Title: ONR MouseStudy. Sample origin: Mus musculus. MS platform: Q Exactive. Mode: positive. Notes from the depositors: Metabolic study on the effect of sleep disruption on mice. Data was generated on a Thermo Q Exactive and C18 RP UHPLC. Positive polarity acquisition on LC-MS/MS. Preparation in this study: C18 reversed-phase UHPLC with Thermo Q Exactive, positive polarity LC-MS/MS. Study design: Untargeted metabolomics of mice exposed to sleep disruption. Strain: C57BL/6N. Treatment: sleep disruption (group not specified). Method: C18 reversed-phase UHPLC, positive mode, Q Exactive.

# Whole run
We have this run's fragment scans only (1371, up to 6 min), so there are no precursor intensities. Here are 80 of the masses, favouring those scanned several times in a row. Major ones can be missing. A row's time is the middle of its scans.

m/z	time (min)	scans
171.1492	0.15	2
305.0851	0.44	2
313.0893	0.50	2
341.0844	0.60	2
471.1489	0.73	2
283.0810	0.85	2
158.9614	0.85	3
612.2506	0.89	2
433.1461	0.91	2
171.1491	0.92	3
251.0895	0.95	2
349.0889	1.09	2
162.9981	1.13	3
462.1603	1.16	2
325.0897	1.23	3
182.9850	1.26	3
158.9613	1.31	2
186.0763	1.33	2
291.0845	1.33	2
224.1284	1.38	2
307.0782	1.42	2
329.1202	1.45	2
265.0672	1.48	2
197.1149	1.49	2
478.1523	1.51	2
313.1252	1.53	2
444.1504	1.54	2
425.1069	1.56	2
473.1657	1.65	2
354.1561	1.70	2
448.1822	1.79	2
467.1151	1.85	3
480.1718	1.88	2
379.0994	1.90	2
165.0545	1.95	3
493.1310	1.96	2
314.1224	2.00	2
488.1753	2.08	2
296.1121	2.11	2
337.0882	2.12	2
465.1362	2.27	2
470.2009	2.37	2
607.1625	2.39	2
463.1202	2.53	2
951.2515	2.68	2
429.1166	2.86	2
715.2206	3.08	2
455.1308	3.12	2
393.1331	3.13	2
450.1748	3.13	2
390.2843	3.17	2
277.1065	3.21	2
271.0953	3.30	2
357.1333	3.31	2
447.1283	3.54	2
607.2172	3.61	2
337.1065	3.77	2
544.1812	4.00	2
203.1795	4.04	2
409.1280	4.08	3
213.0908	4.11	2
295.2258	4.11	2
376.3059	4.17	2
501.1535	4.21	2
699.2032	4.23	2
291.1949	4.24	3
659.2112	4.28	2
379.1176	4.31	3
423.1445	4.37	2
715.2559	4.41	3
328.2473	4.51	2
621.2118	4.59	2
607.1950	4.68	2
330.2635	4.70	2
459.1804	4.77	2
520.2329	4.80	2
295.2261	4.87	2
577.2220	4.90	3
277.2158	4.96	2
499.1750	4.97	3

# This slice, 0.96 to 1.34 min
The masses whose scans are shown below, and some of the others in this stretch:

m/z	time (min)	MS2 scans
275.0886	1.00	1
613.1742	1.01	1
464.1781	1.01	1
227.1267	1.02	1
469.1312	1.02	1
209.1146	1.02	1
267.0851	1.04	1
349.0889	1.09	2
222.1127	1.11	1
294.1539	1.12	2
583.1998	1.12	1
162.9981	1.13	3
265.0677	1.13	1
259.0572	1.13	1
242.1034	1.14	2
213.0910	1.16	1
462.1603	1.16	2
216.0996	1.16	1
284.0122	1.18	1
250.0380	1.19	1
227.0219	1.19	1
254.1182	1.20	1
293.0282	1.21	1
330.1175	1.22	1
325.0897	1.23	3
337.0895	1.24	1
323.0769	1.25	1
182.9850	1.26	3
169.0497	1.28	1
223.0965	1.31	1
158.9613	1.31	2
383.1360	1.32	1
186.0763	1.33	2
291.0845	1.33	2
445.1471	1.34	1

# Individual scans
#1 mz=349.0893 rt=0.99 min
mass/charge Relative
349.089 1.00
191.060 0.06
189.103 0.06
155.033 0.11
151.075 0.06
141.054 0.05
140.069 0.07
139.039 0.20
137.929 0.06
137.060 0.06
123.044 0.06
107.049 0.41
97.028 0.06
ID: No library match. No confident formula.

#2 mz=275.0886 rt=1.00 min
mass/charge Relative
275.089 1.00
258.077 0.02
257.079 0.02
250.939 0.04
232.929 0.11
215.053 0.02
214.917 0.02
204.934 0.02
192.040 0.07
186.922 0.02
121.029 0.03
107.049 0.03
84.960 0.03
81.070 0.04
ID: Tentative composition C13H16NaO5+. Another ion of the same compound would help confirm this.

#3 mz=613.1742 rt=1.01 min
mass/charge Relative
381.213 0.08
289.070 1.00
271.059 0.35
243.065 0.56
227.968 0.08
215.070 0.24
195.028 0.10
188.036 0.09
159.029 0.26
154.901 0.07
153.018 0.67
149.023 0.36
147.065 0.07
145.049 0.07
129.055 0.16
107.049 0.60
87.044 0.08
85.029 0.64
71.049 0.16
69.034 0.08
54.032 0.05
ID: Likely formula C27H32O16 ([M+H]+, ion C27H33O16+). Confidence 0.94.
Peak assignments: 289.070 C15H13O6+ | 271.059 C15H11O5+ | 243.065 C14H11O4+ | 215.070 C13H11O3+ | 195.028 C9H7O5+ | 159.029 C6H7O5+ | 153.018 C7H5O4+ | 149.023 C8H5O3+ | 147.065 C6H11O4+ | 145.049 C6H9O4+ | 129.055 C6H9O3+ | 107.049 C7H7O+ | 87.044 C4H7O2+ | 85.029 C4H5O2+ | 71.049 C4H7O+ | 69.034 C4H5O+

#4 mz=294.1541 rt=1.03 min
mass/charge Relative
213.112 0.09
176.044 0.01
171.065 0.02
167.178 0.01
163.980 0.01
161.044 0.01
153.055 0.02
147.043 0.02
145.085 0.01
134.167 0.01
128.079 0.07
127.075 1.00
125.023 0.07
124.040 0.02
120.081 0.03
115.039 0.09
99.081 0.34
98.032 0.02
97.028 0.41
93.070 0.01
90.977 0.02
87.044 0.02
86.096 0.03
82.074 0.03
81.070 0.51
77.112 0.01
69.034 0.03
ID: [M+NH4]+ of C12H20O7; best candidate, uncertain: Triethyl citrate, CCOC(=O)CC(O)(CC(=O)OCC)C(=O)OCC. This spectrum alone may not be enough to confirm it. Confidence 0.59.
Possible structures for C12H20O7 [M+NH4]+ (probability): Triethyl citrate, CCOC(=O)CC(O)(CC(=O)OCC)C(=O)OCC (0.59) | other (0.41)
Peak assignments: 213.112 C11H17O4+ | 127.075 C7H11O2+ | 125.023 C6H5O3+ | 115.039 C5H7O3+ | 99.081 C6H11O+ | 97.028 C5H5O2+ | 81.070 C6H9+

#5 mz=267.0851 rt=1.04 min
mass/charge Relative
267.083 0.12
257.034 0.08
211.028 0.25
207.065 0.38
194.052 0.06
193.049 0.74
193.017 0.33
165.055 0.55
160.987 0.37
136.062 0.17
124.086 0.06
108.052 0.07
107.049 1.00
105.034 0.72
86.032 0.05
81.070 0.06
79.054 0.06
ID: Tentative composition C13H15O6+. A better scan would help confirm this. Confidence 0.70.
Peak assignments: 207.065 C11H11O4+ loss of C2H4O2 | 193.049 C10H9O4+ loss of C3H6O2 | 165.055 C9H9O3+ | 107.049 C7H7O+ | 105.034 C7H5O+ | 81.070 C6H9+ | 79.054 C6H7+

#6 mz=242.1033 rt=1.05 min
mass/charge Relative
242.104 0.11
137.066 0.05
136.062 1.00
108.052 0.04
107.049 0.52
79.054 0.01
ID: Likely formula C12H11N5O ([M+H]+, ion C12H12N5O+). Confidence 1.00.
Peak assignments: 242.104 C12H12N5O+ precursor | 136.062 C5H6N5+ | 107.049 C7H7O+

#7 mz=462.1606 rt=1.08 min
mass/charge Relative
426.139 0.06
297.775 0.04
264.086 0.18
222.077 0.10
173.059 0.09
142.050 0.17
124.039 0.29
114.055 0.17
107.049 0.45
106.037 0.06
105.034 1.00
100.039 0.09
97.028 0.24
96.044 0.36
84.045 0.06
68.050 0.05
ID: Likely formula C19H27NO12 ([M+H]+, ion C19H28NO12+). Confidence 0.76.
Peak assignments: 426.139 C19H24NO10+ loss of 2 H2O | 264.086 C13H14NO5+ | 222.077 C11H12NO4+ | 173.059 C11H9O2+ | 142.050 C6H8NO3+ | 124.039 C6H6NO2+ | 114.055 C5H8NO2+ | 107.049 C7H7O+ | 105.034 C7H5O+ | 100.039 C4H6NO2+ | 97.028 C5H5O2+ | 96.044 C5H6NO+ | 84.045 C4H6NO+ | 68.050 C4H6N+

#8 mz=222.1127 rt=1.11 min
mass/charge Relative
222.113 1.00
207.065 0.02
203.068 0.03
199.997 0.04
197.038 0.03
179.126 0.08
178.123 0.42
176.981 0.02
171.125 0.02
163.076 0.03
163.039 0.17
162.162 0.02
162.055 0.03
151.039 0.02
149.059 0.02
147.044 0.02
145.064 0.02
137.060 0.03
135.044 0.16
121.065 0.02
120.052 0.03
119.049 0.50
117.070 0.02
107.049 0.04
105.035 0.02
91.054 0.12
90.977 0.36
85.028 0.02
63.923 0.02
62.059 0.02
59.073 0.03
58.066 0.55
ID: The ion is C12H16NO3+. Confidence 1.00.
Possible structures for C12H16NO3 [M]+ (probability): C[N+](C)(C)CC(=O)c1ccc(C(=O)O)cc1 (in silico) (0.09) | C[N+](C)(C)C(C(=O)O)C(=O)c1ccccc1 (in silico) (0.07) | other (0.84)
Peak assignments: 222.113 C12H16NO3+ precursor | 178.123 C11H16NO+ loss of CO2 | 163.076 C10H11O2+ loss of C2H5NO | 163.039 C9H7O3+ loss of C3H9N | 162.055 C9H8NO2+ loss of C3H8O | 137.060 C8H9O2+ loss of C4H7NO | 135.044 C8H7O2+ loss of C4H9NO | 119.049 C8H7O+ | 107.049 C7H7O+ | 91.054 C7H7+ | 58.066 C3H8N+

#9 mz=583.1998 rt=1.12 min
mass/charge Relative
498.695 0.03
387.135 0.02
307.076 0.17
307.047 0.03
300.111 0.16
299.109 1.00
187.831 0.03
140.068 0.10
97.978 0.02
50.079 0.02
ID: [2M+Na]+ of C13H16N2O5; a weak lead is Asp-Phe, NC(CC(=O)O)C(=O)NC(Cc1ccccc1)C(=O)O or something close to it. Another ion of the same compound would help confirm this. Confidence 0.52.
Peak assignments: 140.068 C5H11NNaO2+

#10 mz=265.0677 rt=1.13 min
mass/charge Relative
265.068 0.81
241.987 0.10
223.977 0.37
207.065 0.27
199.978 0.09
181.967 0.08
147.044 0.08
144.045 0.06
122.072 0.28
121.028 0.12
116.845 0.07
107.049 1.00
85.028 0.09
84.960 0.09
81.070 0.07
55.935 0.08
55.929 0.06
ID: Likely formula C11H14O6 ([M+Na]+, ion C11H14NaO6+). Another ion of the same compound would help confirm this. Confidence 0.87.
Peak assignments: 265.068 C11H14NaO6+ precursor | 207.065 C11H11O4+ | 122.072 C8H10O+• | 121.028 C7H5O2+ | 107.049 C7H7O+ | 85.028 C4H5O2+ | 81.070 C6H9+

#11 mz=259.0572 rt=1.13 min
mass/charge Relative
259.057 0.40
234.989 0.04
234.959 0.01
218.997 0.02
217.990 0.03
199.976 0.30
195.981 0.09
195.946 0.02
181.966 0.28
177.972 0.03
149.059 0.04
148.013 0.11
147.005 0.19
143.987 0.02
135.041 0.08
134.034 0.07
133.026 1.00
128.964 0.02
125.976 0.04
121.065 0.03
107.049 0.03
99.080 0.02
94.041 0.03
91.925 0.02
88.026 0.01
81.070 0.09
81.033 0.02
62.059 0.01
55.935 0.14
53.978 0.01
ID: Tentative composition C12H12NaO5+. Another ion of the same compound would help confirm this. Confidence 0.83.
Peak assignments: 259.057 C12H12NaO5+ precursor | 148.013 C6H5NaO3+• | 147.005 C6H4NaO3+ | 135.041 C6H8NaO2+ | 133.026 C6H6NaO2+ | 81.070 C6H9+

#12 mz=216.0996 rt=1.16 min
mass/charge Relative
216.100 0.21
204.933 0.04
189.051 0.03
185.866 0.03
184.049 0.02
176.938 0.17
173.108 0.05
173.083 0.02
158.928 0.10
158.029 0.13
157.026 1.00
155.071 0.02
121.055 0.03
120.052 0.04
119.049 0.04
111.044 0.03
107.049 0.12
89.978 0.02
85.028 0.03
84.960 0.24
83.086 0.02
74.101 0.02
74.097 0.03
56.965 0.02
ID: Likely formula C11H15NO2 ([M+Na]+, ion C11H15NNaO2+). Another ion of the same compound would help confirm this. Confidence 0.82.
Peak assignments: 216.100 C11H15NNaO2+ precursor | 157.026 C8H6NaO2+ loss of C3H9N | 107.049 C7H7O+

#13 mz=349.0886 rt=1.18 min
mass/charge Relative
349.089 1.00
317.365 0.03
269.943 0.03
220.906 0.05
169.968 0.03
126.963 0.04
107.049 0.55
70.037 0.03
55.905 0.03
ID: Tentative composition C15H18NaO8+. Confidence 0.62.
Peak assignments: 349.089 C15H18NaO8+ precursor | 126.963 C2NaO5+ | 107.049 C7H7O+

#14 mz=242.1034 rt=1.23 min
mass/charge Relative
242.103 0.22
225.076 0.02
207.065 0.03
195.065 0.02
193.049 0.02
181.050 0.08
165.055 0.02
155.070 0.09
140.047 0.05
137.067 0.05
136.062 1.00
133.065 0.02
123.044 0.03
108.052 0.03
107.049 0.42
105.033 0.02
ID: Likely formula C12H11N5O ([M+H]+, ion C12H12N5O+). Confidence 0.96.
Peak assignments: 242.103 C12H12N5O+ precursor | 136.062 C5H6N5+ | 107.049 C7H7O+

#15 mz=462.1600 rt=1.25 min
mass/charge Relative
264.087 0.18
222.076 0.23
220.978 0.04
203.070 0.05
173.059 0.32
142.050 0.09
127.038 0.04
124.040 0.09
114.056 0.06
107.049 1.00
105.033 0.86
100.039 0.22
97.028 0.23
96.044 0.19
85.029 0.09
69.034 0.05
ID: Likely formula C19H27NO12 ([M+H]+, ion C19H28NO12+). Confidence 0.76.
Peak assignments: 264.087 C13H14NO5+ | 222.076 C11H12NO4+ | 203.070 C12H11O3+ | 173.059 C11H9O2+ | 142.050 C6H8NO3+ | 127.038 C6H7O3+ | 124.040 C6H6NO2+ | 114.056 C5H8NO2+ | 107.049 C7H7O+ | 105.033 C7H5O+ | 100.039 C4H6NO2+ | 97.028 C5H5O2+ | 96.044 C5H6NO+ | 85.029 C4H5O2+ | 69.034 C4H5O+

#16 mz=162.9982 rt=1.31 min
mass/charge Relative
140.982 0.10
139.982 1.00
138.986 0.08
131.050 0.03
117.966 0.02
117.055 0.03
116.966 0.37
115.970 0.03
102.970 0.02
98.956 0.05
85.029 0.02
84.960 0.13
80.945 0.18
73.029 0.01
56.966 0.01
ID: Reads as inorganic or metal-containing ion. Confidence 0.80.

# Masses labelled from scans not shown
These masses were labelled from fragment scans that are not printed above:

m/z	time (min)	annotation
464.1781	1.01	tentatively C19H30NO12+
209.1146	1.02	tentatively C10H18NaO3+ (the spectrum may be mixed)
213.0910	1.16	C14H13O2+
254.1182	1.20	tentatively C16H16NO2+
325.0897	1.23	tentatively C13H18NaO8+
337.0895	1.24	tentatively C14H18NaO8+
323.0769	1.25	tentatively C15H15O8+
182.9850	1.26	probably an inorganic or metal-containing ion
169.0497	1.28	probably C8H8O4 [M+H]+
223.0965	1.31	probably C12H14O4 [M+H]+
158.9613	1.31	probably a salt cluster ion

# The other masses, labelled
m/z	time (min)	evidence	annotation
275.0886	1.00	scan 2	tentatively C13H16NaO5+
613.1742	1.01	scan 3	probably C27H32O16 [M+H]+
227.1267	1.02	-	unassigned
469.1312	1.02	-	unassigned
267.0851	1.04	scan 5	tentatively C13H15O6+
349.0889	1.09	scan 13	tentatively C15H18NaO8+
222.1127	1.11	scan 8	C12H16NO3+
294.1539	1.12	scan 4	tentatively Triethyl citrate, C12H20O7 [M+NH4]+, usually a lab contaminant
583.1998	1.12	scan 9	tentatively Asp-Phe or an isomer, C13H16N2O5 [2M+Na]+
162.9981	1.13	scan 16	probably an inorganic or metal-containing ion
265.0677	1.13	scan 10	probably C11H14O6 [M+Na]+
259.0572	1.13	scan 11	tentatively C12H12NaO5+
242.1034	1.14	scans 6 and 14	probably C12H11N5O [M+H]+
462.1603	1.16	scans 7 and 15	probably C19H27NO12 [M+H]+
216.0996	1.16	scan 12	probably C11H15NO2 [M+Na]+
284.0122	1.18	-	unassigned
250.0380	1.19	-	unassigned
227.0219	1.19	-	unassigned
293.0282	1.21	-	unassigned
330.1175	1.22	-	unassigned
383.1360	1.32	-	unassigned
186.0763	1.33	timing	probably [M+NH4]+ of the molecule that gives 169.0497 (C8H8O4)
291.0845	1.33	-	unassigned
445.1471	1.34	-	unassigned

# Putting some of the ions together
- At 1.28 min, 2 masses probably come from one molecule, C8H8O4: 169.0497 [M+H]+ and 186.0763 [M+NH4]+.